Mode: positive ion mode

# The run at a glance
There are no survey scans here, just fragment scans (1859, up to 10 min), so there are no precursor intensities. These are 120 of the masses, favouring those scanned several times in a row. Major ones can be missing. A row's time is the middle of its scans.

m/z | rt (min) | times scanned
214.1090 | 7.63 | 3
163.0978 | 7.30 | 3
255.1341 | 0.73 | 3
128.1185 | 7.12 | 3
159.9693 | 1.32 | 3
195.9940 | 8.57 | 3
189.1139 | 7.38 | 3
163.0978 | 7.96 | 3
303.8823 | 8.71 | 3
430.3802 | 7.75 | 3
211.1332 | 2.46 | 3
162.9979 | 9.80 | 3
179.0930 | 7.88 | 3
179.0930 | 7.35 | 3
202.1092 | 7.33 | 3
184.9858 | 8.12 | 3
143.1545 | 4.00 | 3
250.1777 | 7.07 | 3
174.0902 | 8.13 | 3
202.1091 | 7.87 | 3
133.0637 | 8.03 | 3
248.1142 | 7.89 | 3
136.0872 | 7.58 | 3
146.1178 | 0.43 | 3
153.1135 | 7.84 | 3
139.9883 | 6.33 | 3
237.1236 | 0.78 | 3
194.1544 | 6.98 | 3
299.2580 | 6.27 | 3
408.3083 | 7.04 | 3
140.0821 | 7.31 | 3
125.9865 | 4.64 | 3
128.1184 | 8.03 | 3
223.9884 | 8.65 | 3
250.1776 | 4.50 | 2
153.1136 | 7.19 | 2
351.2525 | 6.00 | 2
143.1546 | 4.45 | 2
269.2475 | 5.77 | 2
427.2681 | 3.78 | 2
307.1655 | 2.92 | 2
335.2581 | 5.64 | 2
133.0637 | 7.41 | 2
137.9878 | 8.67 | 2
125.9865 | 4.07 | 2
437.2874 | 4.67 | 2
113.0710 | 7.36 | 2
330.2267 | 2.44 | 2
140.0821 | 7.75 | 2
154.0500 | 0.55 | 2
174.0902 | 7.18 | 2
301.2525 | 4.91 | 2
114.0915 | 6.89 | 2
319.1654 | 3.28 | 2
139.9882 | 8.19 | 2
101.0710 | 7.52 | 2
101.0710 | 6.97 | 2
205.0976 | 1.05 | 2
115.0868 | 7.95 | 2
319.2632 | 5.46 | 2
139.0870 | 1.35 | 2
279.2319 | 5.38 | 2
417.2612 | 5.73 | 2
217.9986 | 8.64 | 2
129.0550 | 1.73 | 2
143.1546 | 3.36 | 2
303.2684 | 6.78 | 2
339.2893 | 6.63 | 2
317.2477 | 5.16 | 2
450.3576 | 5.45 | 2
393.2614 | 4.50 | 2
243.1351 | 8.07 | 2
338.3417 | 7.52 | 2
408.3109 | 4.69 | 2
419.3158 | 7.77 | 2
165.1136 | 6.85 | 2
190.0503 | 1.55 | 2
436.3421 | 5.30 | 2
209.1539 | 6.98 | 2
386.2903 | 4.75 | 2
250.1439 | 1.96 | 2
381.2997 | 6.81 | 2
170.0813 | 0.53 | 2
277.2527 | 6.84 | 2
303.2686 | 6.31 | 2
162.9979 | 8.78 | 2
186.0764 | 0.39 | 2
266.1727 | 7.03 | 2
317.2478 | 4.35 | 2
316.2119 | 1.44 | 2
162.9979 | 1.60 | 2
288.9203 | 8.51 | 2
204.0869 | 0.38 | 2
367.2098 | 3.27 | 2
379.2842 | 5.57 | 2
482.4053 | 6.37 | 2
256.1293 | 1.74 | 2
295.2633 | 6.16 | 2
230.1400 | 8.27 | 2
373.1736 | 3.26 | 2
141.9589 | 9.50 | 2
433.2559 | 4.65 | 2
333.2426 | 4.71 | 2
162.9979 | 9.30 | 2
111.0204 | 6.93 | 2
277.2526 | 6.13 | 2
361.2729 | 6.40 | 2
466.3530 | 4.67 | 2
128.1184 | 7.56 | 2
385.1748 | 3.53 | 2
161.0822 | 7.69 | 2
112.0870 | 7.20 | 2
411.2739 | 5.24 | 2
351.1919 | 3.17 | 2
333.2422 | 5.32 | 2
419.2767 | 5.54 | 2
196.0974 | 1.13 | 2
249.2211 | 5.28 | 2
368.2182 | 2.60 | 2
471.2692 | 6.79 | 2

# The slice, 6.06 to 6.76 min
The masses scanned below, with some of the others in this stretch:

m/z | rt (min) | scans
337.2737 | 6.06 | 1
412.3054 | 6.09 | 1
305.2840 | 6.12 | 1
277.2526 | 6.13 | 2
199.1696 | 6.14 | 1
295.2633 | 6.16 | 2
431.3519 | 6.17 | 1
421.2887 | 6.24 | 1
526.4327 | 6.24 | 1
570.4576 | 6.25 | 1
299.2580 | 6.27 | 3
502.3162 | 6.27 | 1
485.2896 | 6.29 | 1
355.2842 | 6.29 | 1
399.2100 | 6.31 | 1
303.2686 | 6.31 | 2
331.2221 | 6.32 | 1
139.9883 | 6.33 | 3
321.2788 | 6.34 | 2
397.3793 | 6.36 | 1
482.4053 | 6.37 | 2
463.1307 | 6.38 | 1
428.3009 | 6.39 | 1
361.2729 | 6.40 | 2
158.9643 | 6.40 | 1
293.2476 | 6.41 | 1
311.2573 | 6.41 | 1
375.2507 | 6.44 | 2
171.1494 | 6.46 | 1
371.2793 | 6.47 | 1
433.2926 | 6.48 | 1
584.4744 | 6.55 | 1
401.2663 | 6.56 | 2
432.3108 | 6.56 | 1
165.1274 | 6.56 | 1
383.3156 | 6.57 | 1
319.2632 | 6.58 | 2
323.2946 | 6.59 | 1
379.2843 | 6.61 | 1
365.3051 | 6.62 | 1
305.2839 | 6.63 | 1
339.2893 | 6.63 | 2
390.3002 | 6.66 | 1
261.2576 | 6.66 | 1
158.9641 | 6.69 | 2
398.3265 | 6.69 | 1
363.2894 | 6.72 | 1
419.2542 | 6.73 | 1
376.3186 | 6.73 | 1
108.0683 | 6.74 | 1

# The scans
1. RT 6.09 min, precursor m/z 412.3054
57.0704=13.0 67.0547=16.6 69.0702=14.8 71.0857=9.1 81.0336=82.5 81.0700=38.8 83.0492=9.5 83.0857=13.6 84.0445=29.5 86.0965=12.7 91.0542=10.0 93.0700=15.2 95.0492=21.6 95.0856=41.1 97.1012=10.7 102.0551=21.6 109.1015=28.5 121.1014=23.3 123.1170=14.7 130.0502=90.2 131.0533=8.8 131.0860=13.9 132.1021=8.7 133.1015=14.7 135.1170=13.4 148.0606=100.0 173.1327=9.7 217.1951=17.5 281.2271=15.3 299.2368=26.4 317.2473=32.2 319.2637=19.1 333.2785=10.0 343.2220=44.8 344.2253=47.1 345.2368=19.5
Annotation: Tentatively the lipid FA 18:1 amide of glutamic acid (C23H41NO5, [M+H]+). Estimated probability 0.64.
Peak assignments:
- m/z 333.2785 C22H37O2+
- m/z 319.2637 C21H35O2+
- m/z 317.2473 C21H33O2+
- m/z 299.2368 C21H31O+
- m/z 281.2271 C21H29+
- m/z 217.1951 C16H25+
- m/z 173.1327 C13H17+
- m/z 148.0606 C5H10NO4+
- m/z 135.1170 C10H15+
- m/z 133.1015 C10H13+
- m/z 132.1021 C6H14NO2+
- m/z 131.0860 C10H11+
- m/z 130.0502 C5H8NO3+
- m/z 123.1170 C9H15+
- m/z 121.1014 C9H13+
- m/z 109.1015 C8H13+
- m/z 102.0551 C4H8NO2+
- m/z 97.1012 C7H13+
- m/z 95.0856 C7H11+
- m/z 95.0492 C6H7O+
- m/z 93.0700 C7H9+
- m/z 91.0542 C7H7+
- m/z 86.0965 C5H12N+
- m/z 84.0445 C4H6NO+
- m/z 83.0857 C6H11+
- m/z 83.0492 C5H7O+
- m/z 81.0700 C6H9+
- m/z 81.0336 C5H5O+
- m/z 71.0857 C5H11+
- m/z 69.0702 C5H9+
- m/z 67.0547 C5H7+
- m/z 57.0704 C4H9+

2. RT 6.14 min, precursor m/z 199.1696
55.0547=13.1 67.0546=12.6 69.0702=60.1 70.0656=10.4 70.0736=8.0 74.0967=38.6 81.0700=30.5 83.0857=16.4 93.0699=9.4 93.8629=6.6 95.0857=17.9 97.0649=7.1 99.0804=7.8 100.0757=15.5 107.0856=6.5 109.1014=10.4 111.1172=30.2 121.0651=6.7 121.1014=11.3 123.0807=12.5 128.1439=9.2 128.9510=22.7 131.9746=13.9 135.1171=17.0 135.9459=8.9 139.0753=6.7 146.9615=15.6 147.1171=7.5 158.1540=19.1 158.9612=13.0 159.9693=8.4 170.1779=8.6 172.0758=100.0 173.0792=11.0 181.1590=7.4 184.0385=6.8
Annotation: Low-mass fragments fit 158.1540 C9H20NO+, 128.1439 C8H18N+, 111.1172 C8H15+, 109.1014 C8H13+, 99.0804 C6H11O+, 97.0649 C6H9O+, 95.0857 C7H11+, 83.0857 C6H11+, 81.0700 C6H9+, 69.0702 C5H9+, 67.0546 C5H7+, 55.0547 C4H7+. No formula scored well. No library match.

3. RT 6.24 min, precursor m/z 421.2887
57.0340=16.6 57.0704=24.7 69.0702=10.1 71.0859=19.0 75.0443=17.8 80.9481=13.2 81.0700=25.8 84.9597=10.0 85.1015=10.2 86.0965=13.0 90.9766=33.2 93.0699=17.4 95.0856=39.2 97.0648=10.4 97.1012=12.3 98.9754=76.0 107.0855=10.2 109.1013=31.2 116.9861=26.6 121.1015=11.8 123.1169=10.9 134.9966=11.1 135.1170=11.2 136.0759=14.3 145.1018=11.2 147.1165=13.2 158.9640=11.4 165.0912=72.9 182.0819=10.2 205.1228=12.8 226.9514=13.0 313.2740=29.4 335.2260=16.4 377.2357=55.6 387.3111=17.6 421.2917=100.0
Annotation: Low-mass fragments fit 165.0912 C10H13O2+, 145.1018 C11H13+, 136.0759 C8H10NO+, 135.1170 C10H15+, 123.1169 C9H15+, 121.1015 C9H13+, 109.1013 C8H13+, 107.0855 C8H11+, 97.1012 C7H13+, 97.0648 C6H9O+, 95.0856 C7H11+, 93.0699 C7H9+, 86.0965 C5H12N+, 85.1015 C6H13+, 81.0700 C6H9+, 75.0443 C3H7O2+, 71.0859 C5H11+, 69.0702 C5H9+, 57.0704 C4H9+, 57.0340 C3H5O+. Commonly read as 136.0759 (tyrosine immonium), 86.0965 (leucine or isoleucine immonium), though other structures fit. No formula scored well. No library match.

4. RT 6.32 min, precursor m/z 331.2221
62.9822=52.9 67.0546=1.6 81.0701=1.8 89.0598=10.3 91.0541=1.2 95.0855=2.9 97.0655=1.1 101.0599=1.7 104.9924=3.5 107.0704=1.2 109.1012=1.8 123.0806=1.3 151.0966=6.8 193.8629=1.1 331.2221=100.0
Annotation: Low-mass fragments fit 151.0966 C6H15O4+, 95.0855 C7H11+, 89.0598 C4H9O2+. Commonly read as 89.0598 (polyethylene glycol unit), though other structures fit. No formula scored well. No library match.

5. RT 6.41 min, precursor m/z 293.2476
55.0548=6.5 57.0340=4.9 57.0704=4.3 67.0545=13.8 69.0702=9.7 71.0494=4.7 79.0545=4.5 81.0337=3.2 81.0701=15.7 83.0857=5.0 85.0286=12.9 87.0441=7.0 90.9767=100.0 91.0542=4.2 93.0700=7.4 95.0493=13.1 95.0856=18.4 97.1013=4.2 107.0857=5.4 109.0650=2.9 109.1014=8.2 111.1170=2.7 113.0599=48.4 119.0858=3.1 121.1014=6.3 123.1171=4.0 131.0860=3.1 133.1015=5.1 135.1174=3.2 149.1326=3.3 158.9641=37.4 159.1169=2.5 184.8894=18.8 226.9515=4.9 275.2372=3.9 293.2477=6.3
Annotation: Best ion formula, uncertain: C19H33O2+. Some main peaks are unassigned, so the spectrum may be mixed.

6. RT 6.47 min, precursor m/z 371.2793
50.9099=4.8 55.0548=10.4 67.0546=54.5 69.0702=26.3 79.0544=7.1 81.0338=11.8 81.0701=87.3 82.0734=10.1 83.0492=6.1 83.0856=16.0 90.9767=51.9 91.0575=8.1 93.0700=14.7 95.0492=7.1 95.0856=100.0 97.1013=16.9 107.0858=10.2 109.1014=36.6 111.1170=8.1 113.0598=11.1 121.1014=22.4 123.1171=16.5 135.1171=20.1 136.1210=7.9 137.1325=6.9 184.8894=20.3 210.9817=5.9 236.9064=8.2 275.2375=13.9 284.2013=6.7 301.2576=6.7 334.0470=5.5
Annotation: Ion C21H39O5+, likely [M+H]+ of C21H38O5; structure open. Estimated probability 0.81. Class: Fatty Acyls.
Peak assignments:
- m/z 275.2375 C19H31O+
- m/z 137.1325 C10H17+
- m/z 135.1171 C10H15+
- m/z 123.1171 C9H15+
- m/z 121.1014 C9H13+
- m/z 113.0598 C6H9O2+
- m/z 111.1170 C8H15+
- m/z 109.1014 C8H13+
- m/z 107.0858 C8H11+
- m/z 97.1013 C7H13+
- m/z 95.0856 C7H11+
- m/z 95.0492 C6H7O+
- m/z 93.0700 C7H9+
- m/z 83.0856 C6H11+
- m/z 83.0492 C5H7O+
- m/z 81.0701 C6H9+
- m/z 81.0338 C5H5O+
- m/z 79.0544 C6H7+
- m/z 69.0702 C5H9+
- m/z 67.0546 C5H7+
- m/z 55.0548 C4H7+

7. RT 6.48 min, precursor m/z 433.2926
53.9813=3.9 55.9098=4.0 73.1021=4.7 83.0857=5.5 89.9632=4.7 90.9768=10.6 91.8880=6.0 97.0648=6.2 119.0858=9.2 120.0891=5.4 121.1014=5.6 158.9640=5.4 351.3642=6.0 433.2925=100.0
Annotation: Best ion formula, uncertain: C24H42NaO5+. Another ion of the same compound would help confirm this.

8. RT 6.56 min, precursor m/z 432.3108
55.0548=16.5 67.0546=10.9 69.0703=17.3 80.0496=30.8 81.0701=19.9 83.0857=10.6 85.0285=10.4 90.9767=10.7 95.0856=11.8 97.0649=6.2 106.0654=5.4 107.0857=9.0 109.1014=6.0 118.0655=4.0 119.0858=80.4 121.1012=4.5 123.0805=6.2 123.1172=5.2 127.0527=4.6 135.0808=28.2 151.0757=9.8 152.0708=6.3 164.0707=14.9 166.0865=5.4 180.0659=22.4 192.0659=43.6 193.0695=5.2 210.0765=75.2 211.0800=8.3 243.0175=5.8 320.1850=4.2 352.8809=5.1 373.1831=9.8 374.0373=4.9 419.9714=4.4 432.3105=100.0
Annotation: Ion formula C26H42NO4+; adduct and structure open. Estimated probability 0.98.
Peak assignments:
- m/z 432.3105 C26H42NO4+ precursor
- m/z 210.0765 C10H12NO4+
- m/z 192.0659 C10H10NO3+
- m/z 180.0659 C9H10NO3+
- m/z 166.0865 C9H12NO2+
- m/z 164.0707 C9H10NO2+
- m/z 152.0708 C8H10NO2+
- m/z 151.0757 C9H11O2+
- m/z 135.0808 C9H11O+
- m/z 123.1172 C9H15+
- m/z 123.0805 C8H11O+
- m/z 121.1012 C9H13+
- m/z 119.0858 C9H11+
- m/z 118.0655 C8H8N+
- m/z 109.1014 C8H13+
- m/z 107.0857 C8H11+
- m/z 106.0654 C7H8N+
- m/z 97.0649 C6H9O+
- m/z 95.0856 C7H11+
- m/z 85.0285 C4H5O2+
- m/z 83.0857 C6H11+
- m/z 81.0701 C6H9+
- m/z 80.0496 C5H6N+
- m/z 69.0703 C5H9+
- m/z 67.0546 C5H7+
- m/z 55.0548 C4H7+

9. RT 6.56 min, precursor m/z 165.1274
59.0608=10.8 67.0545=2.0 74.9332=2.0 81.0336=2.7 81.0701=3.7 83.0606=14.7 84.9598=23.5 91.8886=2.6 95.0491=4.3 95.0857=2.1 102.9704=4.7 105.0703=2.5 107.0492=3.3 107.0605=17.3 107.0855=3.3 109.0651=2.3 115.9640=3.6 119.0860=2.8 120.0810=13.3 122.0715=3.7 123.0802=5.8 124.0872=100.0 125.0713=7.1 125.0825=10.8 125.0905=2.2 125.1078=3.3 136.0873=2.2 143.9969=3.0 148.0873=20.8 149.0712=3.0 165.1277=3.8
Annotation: Low-mass fragments fit 124.0872 C6H10N3+, 123.0802 C8H11O+, 120.0810 C8H10N+, 107.0605 C6H7N2+. No formula scored well. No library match.

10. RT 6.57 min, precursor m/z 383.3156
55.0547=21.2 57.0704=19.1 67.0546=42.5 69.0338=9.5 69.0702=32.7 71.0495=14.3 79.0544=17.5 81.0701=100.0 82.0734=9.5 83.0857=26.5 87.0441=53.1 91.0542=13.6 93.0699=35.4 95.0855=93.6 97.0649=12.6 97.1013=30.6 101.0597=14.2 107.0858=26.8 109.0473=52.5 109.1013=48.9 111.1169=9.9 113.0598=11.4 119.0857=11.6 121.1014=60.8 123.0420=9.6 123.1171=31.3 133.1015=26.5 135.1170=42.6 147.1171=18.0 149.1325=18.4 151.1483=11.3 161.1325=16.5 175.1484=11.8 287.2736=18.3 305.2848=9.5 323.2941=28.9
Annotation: Ion formula C23H43O4+; adduct and structure open. Estimated probability 0.98.
Peak assignments:
- m/z 323.2941 C21H39O2+
- m/z 305.2848 C21H37O+
- m/z 287.2736 C21H35+
- m/z 175.1484 C13H19+
- m/z 161.1325 C12H17+
- m/z 151.1483 C11H19+
- m/z 149.1325 C11H17+
- m/z 147.1171 C11H15+
- m/z 135.1170 C10H15+
- m/z 133.1015 C10H13+
- m/z 123.1171 C9H15+
- m/z 121.1014 C9H13+
- m/z 119.0857 C9H11+
- m/z 113.0598 C6H9O2+
- m/z 111.1169 C8H15+
- m/z 109.1013 C8H13+
- m/z 107.0858 C8H11+
- m/z 101.0597 C5H9O2+
- m/z 97.1013 C7H13+
- m/z 97.0649 C6H9O+
- m/z 95.0855 C7H11+
- m/z 93.0699 C7H9+
- m/z 91.0542 C7H7+
- m/z 87.0441 C4H7O2+
- m/z 83.0857 C6H11+
- m/z 81.0701 C6H9+
- m/z 79.0544 C6H7+
- m/z 71.0495 C4H7O+
- m/z 69.0702 C5H9+
- m/z 69.0338 C4H5O+
- m/z 67.0546 C5H7+
- m/z 57.0704 C4H9+
- m/z 55.0547 C4H7+

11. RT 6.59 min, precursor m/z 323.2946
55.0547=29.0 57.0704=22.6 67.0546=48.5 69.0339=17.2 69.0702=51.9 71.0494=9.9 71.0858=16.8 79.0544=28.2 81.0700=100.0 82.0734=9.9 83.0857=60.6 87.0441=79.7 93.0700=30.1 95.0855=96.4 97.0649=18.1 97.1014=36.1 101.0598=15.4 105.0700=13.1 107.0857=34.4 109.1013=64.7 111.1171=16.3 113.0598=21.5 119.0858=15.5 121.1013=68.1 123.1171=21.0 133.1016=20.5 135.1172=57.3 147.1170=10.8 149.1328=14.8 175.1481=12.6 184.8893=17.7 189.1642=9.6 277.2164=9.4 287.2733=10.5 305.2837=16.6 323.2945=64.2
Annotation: Ion formula C21H39O2+; adduct and structure open. Estimated probability 1.00.
Peak assignments:
- m/z 323.2945 C21H39O2+ precursor
- m/z 305.2837 C21H37O+
- m/z 287.2733 C21H35+
- m/z 175.1481 C13H19+
- m/z 149.1328 C11H17+
- m/z 147.1170 C11H15+
- m/z 135.1172 C10H15+
- m/z 133.1016 C10H13+
- m/z 123.1171 C9H15+
- m/z 121.1013 C9H13+
- m/z 119.0858 C9H11+
- m/z 113.0598 C6H9O2+
- m/z 111.1171 C8H15+
- m/z 109.1013 C8H13+
- m/z 107.0857 C8H11+
- m/z 105.0700 C8H9+
- m/z 101.0598 C5H9O2+
- m/z 97.1014 C7H13+
- m/z 97.0649 C6H9O+
- m/z 95.0855 C7H11+
- m/z 93.0700 C7H9+
- m/z 87.0441 C4H7O2+
- m/z 83.0857 C6H11+
- m/z 81.0700 C6H9+
- m/z 79.0544 C6H7+
- m/z 71.0858 C5H11+
- m/z 71.0494 C4H7O+
- m/z 69.0702 C5H9+
- m/z 69.0339 C4H5O+
- m/z 67.0546 C5H7+
- m/z 57.0704 C4H9+
- m/z 55.0547 C4H7+

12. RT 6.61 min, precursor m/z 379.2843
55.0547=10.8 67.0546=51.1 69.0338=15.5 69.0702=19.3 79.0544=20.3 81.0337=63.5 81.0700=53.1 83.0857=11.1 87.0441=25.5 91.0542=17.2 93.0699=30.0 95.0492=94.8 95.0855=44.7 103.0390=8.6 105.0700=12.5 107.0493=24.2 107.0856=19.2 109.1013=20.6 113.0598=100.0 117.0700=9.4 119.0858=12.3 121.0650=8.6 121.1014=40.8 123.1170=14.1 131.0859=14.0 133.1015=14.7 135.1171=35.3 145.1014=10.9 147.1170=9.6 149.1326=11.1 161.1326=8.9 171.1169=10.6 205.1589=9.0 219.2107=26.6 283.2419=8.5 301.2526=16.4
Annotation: Best ion formula, uncertain: C23H39O4+. Estimated probability 0.71.
Peak assignments:
- m/z 301.2526 C21H33O+
- m/z 283.2419 C21H31+
- m/z 219.2107 C16H27+
- m/z 205.1589 C14H21O+
- m/z 171.1169 C13H15+
- m/z 161.1326 C12H17+
- m/z 149.1326 C11H17+
- m/z 147.1170 C11H15+
- m/z 145.1014 C11H13+
- m/z 135.1171 C10H15+
- m/z 133.1015 C10H13+
- m/z 131.0859 C10H11+
- m/z 123.1170 C9H15+
- m/z 121.1014 C9H13+
- m/z 121.0650 C8H9O+
- m/z 119.0858 C9H11+
- m/z 117.0700 C9H9+
- m/z 113.0598 C6H9O2+
- m/z 109.1013 C8H13+
- m/z 107.0856 C8H11+
- m/z 107.0493 C7H7O+
- m/z 105.0700 C8H9+
- m/z 103.0390 C4H7O3+
- m/z 95.0855 C7H11+
- m/z 95.0492 C6H7O+
- m/z 93.0699 C7H9+
- m/z 91.0542 C7H7+
- m/z 87.0441 C4H7O2+
- m/z 83.0857 C6H11+
- m/z 81.0700 C6H9+
- m/z 81.0337 C5H5O+
- m/z 79.0544 C6H7+
- m/z 69.0702 C5H9+
- m/z 69.0338 C4H5O+
- m/z 67.0546 C5H7+
- m/z 55.0547 C4H7+

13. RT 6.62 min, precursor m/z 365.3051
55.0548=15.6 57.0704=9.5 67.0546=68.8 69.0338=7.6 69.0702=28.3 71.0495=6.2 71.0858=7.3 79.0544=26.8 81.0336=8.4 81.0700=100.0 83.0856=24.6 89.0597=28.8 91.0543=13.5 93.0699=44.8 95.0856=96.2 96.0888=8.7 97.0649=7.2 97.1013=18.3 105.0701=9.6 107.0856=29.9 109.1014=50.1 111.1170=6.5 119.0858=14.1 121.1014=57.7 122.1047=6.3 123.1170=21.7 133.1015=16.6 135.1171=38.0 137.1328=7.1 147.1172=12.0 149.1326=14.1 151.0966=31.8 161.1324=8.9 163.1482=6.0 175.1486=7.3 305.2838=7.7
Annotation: Ion formula C23H41O3+; adduct and structure open. Estimated probability 1.00.
Peak assignments:
- m/z 305.2838 C21H37O+
- m/z 175.1486 C13H19+
- m/z 163.1482 C12H19+
- m/z 161.1324 C12H17+
- m/z 149.1326 C11H17+
- m/z 147.1172 C11H15+
- m/z 137.1328 C10H17+
- m/z 135.1171 C10H15+
- m/z 133.1015 C10H13+
- m/z 123.1170 C9H15+
- m/z 121.1014 C9H13+
- m/z 119.0858 C9H11+
- m/z 111.1170 C8H15+
- m/z 109.1014 C8H13+
- m/z 107.0856 C8H11+
- m/z 105.0701 C8H9+
- m/z 97.1013 C7H13+
- m/z 97.0649 C6H9O+
- m/z 95.0856 C7H11+
- m/z 93.0699 C7H9+
- m/z 91.0543 C7H7+
- m/z 83.0856 C6H11+
- m/z 81.0700 C6H9+
- m/z 81.0336 C5H5O+
- m/z 79.0544 C6H7+
- m/z 71.0858 C5H11+
- m/z 71.0495 C4H7O+
- m/z 69.0702 C5H9+
- m/z 69.0338 C4H5O+
- m/z 67.0546 C5H7+
- m/z 57.0704 C4H9+
- m/z 55.0548 C4H7+

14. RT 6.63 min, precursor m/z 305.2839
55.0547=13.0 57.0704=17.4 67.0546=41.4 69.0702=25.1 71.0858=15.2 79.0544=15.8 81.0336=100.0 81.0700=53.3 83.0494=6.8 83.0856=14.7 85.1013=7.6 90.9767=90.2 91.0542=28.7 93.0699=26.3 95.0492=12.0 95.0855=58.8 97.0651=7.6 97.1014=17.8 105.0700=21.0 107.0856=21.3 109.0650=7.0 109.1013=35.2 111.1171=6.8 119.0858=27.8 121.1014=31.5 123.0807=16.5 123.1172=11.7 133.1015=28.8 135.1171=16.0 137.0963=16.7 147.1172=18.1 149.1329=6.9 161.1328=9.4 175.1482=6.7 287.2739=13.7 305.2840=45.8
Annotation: Ion formula C21H37O+; adduct and structure open. Estimated probability 1.00.
Peak assignments:
- m/z 305.2840 C21H37O+ precursor
- m/z 287.2739 C21H35+
- m/z 175.1482 C13H19+
- m/z 161.1328 C12H17+
- m/z 149.1329 C11H17+
- m/z 147.1172 C11H15+
- m/z 137.0963 C9H13O+
- m/z 135.1171 C10H15+
- m/z 133.1015 C10H13+
- m/z 123.1172 C9H15+
- m/z 123.0807 C8H11O+
- m/z 121.1014 C9H13+
- m/z 119.0858 C9H11+
- m/z 111.1171 C8H15+
- m/z 109.1013 C8H13+
- m/z 109.0650 C7H9O+
- m/z 107.0856 C8H11+
- m/z 105.0700 C8H9+
- m/z 97.1014 C7H13+
- m/z 97.0651 C6H9O+
- m/z 95.0855 C7H11+
- m/z 95.0492 C6H7O+
- m/z 93.0699 C7H9+
- m/z 91.0542 C7H7+
- m/z 85.1013 C6H13+
- m/z 83.0856 C6H11+
- m/z 83.0494 C5H7O+
- m/z 81.0700 C6H9+
- m/z 81.0336 C5H5O+
- m/z 79.0544 C6H7+
- m/z 71.0858 C5H11+
- m/z 69.0702 C5H9+
- m/z 67.0546 C5H7+
- m/z 57.0704 C4H9+
- m/z 55.0547 C4H7+

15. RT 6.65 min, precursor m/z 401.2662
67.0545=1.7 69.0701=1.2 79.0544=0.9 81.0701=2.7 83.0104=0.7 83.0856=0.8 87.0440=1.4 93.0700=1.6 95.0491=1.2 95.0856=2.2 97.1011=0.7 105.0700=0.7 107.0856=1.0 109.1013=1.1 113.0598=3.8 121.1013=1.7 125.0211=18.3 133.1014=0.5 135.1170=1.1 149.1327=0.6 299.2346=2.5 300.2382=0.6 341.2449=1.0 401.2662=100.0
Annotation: Ion C23H38NaO4+, likely [M+Na]+ of C23H38O4; structure open. Estimated probability 0.93.
Peak assignments:
- m/z 401.2662 C23H38NaO4+ precursor
- m/z 341.2449 C21H34NaO2+
- m/z 299.2346 C19H32NaO+
- m/z 135.1170 C10H15+
- m/z 125.0211 C4H6NaO3+
- m/z 121.1013 C9H13+
- m/z 113.0598 C6H9O2+
- m/z 109.1013 C8H13+
- m/z 107.0856 C8H11+
- m/z 95.0856 C7H11+
- m/z 95.0491 C6H7O+
- m/z 93.0700 C7H9+
- m/z 87.0440 C4H7O2+
- m/z 83.0856 C6H11+
- m/z 81.0701 C6H9+
- m/z 79.0544 C6H7+
- m/z 69.0701 C5H9+
- m/z 67.0545 C5H7+
Possible structures for C23H38O4 [M+Na]+ (probability):
- Persenone A, CCCCCC=CCC=CCCCCCC=CC(=O)CC(O)COC(C)=O 11%
- CCC=CC=CC=CCCCCCCCCC1(C)CC(C)(CC(=O)O)OO1 8%
- none of these 81%

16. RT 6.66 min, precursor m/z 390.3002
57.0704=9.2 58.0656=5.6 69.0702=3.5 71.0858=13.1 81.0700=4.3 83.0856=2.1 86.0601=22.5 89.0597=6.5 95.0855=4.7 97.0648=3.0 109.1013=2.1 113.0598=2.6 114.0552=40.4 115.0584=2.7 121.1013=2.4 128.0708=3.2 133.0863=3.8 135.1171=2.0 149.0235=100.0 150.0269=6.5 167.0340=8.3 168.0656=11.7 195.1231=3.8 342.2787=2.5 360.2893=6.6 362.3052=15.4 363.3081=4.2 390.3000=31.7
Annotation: Ion formula C24H40NO3+; adduct and structure open. Estimated probability 0.94.
Peak assignments:
- m/z 390.3000 C24H40NO3+ precursor
- m/z 362.3052 C23H40NO2+
- m/z 360.2893 C23H38NO2+
- m/z 168.0656 C8H10NO3+
- m/z 149.0235 C8H5O3+
- m/z 114.0552 C5H8NO2+
- m/z 95.0855 C7H11+
- m/z 86.0601 C4H8NO+
- m/z 81.0700 C6H9+
- m/z 71.0858 C5H11+
- m/z 58.0656 C3H8N+
- m/z 57.0704 C4H9+

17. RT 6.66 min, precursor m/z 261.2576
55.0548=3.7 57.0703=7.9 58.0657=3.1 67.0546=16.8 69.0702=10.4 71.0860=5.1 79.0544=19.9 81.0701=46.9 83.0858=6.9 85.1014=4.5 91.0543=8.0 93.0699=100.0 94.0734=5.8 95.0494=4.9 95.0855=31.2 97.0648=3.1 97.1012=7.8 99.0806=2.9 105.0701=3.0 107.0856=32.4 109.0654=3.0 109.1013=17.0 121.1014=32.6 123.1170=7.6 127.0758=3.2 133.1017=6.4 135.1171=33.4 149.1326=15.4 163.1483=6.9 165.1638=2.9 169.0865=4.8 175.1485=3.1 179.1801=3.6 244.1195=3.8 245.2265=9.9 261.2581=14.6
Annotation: Ion formula C19H33+; adduct and structure open. Estimated probability 1.00.
Peak assignments:
- m/z 261.2581 C19H33+ precursor
- m/z 245.2265 C18H29+
- m/z 163.1483 C12H19+
- m/z 149.1326 C11H17+
- m/z 135.1171 C10H15+
- m/z 133.1017 C10H13+
- m/z 123.1170 C9H15+
- m/z 121.1014 C9H13+
- m/z 109.1013 C8H13+
- m/z 107.0856 C8H11+
- m/z 97.1012 C7H13+
- m/z 95.0855 C7H11+
- m/z 93.0699 C7H9+
- m/z 91.0543 C7H7+
- m/z 85.1014 C6H13+
- m/z 83.0858 C6H11+
- m/z 81.0701 C6H9+
- m/z 79.0544 C6H7+
- m/z 71.0860 C5H11+
- m/z 69.0702 C5H9+
- m/z 67.0546 C5H7+
- m/z 57.0703 C4H9+

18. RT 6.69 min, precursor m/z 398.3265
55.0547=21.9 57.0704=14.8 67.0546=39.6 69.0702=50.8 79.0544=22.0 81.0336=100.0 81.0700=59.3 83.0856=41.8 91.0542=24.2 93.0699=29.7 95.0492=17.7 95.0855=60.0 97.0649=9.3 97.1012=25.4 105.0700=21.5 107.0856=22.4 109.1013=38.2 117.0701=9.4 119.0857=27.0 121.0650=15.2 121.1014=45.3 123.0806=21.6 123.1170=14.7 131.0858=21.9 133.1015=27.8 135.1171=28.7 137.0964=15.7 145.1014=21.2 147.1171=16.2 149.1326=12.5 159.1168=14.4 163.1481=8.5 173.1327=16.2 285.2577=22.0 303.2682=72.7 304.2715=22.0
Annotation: Ion C23H44NO4+, likely [M+NH4]+ of C23H40O4; structure open. Estimated probability 0.99.
Peak assignments:
- m/z 303.2682 C21H35O+
- m/z 285.2577 C21H33+
- m/z 173.1327 C13H17+
- m/z 163.1481 C12H19+
- m/z 159.1168 C12H15+
- m/z 149.1326 C11H17+
- m/z 147.1171 C11H15+
- m/z 145.1014 C11H13+
- m/z 137.0964 C9H13O+
- m/z 135.1171 C10H15+
- m/z 133.1015 C10H13+
- m/z 131.0858 C10H11+
- m/z 123.1170 C9H15+
- m/z 123.0806 C8H11O+
- m/z 121.1014 C9H13+
- m/z 121.0650 C8H9O+
- m/z 119.0857 C9H11+
- m/z 117.0701 C9H9+
- m/z 109.1013 C8H13+
- m/z 107.0856 C8H11+
- m/z 105.0700 C8H9+
- m/z 97.1012 C7H13+
- m/z 97.0649 C6H9O+
- m/z 95.0855 C7H11+
- m/z 95.0492 C6H7O+
- m/z 93.0699 C7H9+
- m/z 91.0542 C7H7+
- m/z 83.0856 C6H11+
- m/z 81.0700 C6H9+
- m/z 81.0336 C5H5O+
- m/z 79.0544 C6H7+
- m/z 69.0702 C5H9+
- m/z 67.0546 C5H7+
- m/z 57.0704 C4H9+
- m/z 55.0547 C4H7+
Possible structures for C23H40O4 [M+NH4]+ (probability):
- Persin, CCCCCC=CCC=CCCCCCCCC(=O)CC(O)COC(C)=O 20%
- none of these 80%

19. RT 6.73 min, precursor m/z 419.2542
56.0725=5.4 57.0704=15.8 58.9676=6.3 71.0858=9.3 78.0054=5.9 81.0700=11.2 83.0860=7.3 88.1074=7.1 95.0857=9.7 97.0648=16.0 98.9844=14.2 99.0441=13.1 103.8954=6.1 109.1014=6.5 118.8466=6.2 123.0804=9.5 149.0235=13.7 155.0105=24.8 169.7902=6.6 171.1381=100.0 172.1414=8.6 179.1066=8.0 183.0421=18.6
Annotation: Appears at about the same time as scan 18, and the two masses fit one molecule, C23H40O4, as [M+NH4]+ there and [M+K]+ here. Without that clue: Low-mass fragments fit 171.1381 C10H19O2+, 123.0804 C8H11O+, 109.1014 C8H13+, 99.0441 C5H7O2+, 97.0648 C6H9O+, 95.0857 C7H11+, 83.0860 C6H11+, 81.0700 C6H9+, 71.0858 C5H11+, 57.0704 C4H9+. Ranked ion formulas (unconfirmed): C19H41NaO6P+ 0.19. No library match.

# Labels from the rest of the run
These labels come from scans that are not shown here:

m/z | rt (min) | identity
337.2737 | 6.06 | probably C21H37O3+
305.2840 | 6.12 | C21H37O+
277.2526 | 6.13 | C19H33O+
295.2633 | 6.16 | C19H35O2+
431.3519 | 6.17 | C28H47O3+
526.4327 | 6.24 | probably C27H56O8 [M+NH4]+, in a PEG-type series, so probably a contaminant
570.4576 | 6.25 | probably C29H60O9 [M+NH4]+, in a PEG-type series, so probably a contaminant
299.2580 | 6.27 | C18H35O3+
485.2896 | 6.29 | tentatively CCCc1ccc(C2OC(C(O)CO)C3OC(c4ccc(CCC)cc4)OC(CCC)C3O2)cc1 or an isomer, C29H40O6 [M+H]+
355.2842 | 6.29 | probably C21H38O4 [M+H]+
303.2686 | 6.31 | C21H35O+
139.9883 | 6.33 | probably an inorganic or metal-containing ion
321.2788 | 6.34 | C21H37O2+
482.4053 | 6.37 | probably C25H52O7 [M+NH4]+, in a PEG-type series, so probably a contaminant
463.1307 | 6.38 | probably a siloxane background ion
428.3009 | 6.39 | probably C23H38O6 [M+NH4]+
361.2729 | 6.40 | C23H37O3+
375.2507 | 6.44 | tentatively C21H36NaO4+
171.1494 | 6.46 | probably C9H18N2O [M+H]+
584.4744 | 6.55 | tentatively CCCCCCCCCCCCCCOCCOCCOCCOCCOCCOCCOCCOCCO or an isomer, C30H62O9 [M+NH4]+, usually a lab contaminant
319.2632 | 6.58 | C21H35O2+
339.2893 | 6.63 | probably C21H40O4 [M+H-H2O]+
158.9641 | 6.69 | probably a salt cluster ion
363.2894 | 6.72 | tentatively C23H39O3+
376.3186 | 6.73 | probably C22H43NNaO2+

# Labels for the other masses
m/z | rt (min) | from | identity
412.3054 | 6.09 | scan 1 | tentatively FA 18:1 amide of glutamic acid, C23H41NO5 [M+H]+
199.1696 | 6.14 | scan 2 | no label
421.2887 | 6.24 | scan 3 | no label
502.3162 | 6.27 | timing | probably [M+NH4]+ of the molecule that gives 485.2896 (C29H40O6)
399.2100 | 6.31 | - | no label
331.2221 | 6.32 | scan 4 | no label
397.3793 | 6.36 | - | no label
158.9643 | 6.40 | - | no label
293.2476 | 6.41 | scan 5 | tentatively C19H33O2+ (the spectrum may be mixed)
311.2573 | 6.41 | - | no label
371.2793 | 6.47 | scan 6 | probably C21H38O5 [M+H]+
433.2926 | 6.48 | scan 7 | tentatively C24H42NaO5+
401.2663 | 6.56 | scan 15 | probably C23H38O4 [M+Na]+
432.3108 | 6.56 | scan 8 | C26H42NO4+
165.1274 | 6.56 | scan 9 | no label
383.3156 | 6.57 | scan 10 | C23H43O4+
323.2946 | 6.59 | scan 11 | C21H39O2+
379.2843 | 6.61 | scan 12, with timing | probably [M+H]+ of the molecule that gives 401.2663 (C23H38O4)
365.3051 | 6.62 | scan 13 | C23H41O3+
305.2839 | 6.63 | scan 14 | C21H37O+
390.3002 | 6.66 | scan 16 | C24H40NO3+
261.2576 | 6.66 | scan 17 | C19H33+
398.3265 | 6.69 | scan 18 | probably C23H40O4 [M+NH4]+
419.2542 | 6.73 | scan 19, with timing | probably [M+K]+ of the molecule that gives 398.3265 (C23H40O4)
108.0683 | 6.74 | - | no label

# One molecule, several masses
- At 6.29 min, 2 masses probably come from one molecule, tentatively CCCc1ccc(C2OC(C(O)CO)C3OC(c4ccc(CCC)cc4)OC(CCC)C3O2)cc1 or an isomer (C29H40O6): 485.2896 [M+H]+ and 502.3162 [M+NH4]+.
- At 6.56 min, 2 masses probably come from one molecule, C23H38O4: 401.2663 [M+Na]+ and 379.2843 [M+H]+.
- At 6.69 min, 2 masses probably come from one molecule, C23H40O4: 398.3265 [M+NH4]+ and 419.2542 [M+K]+.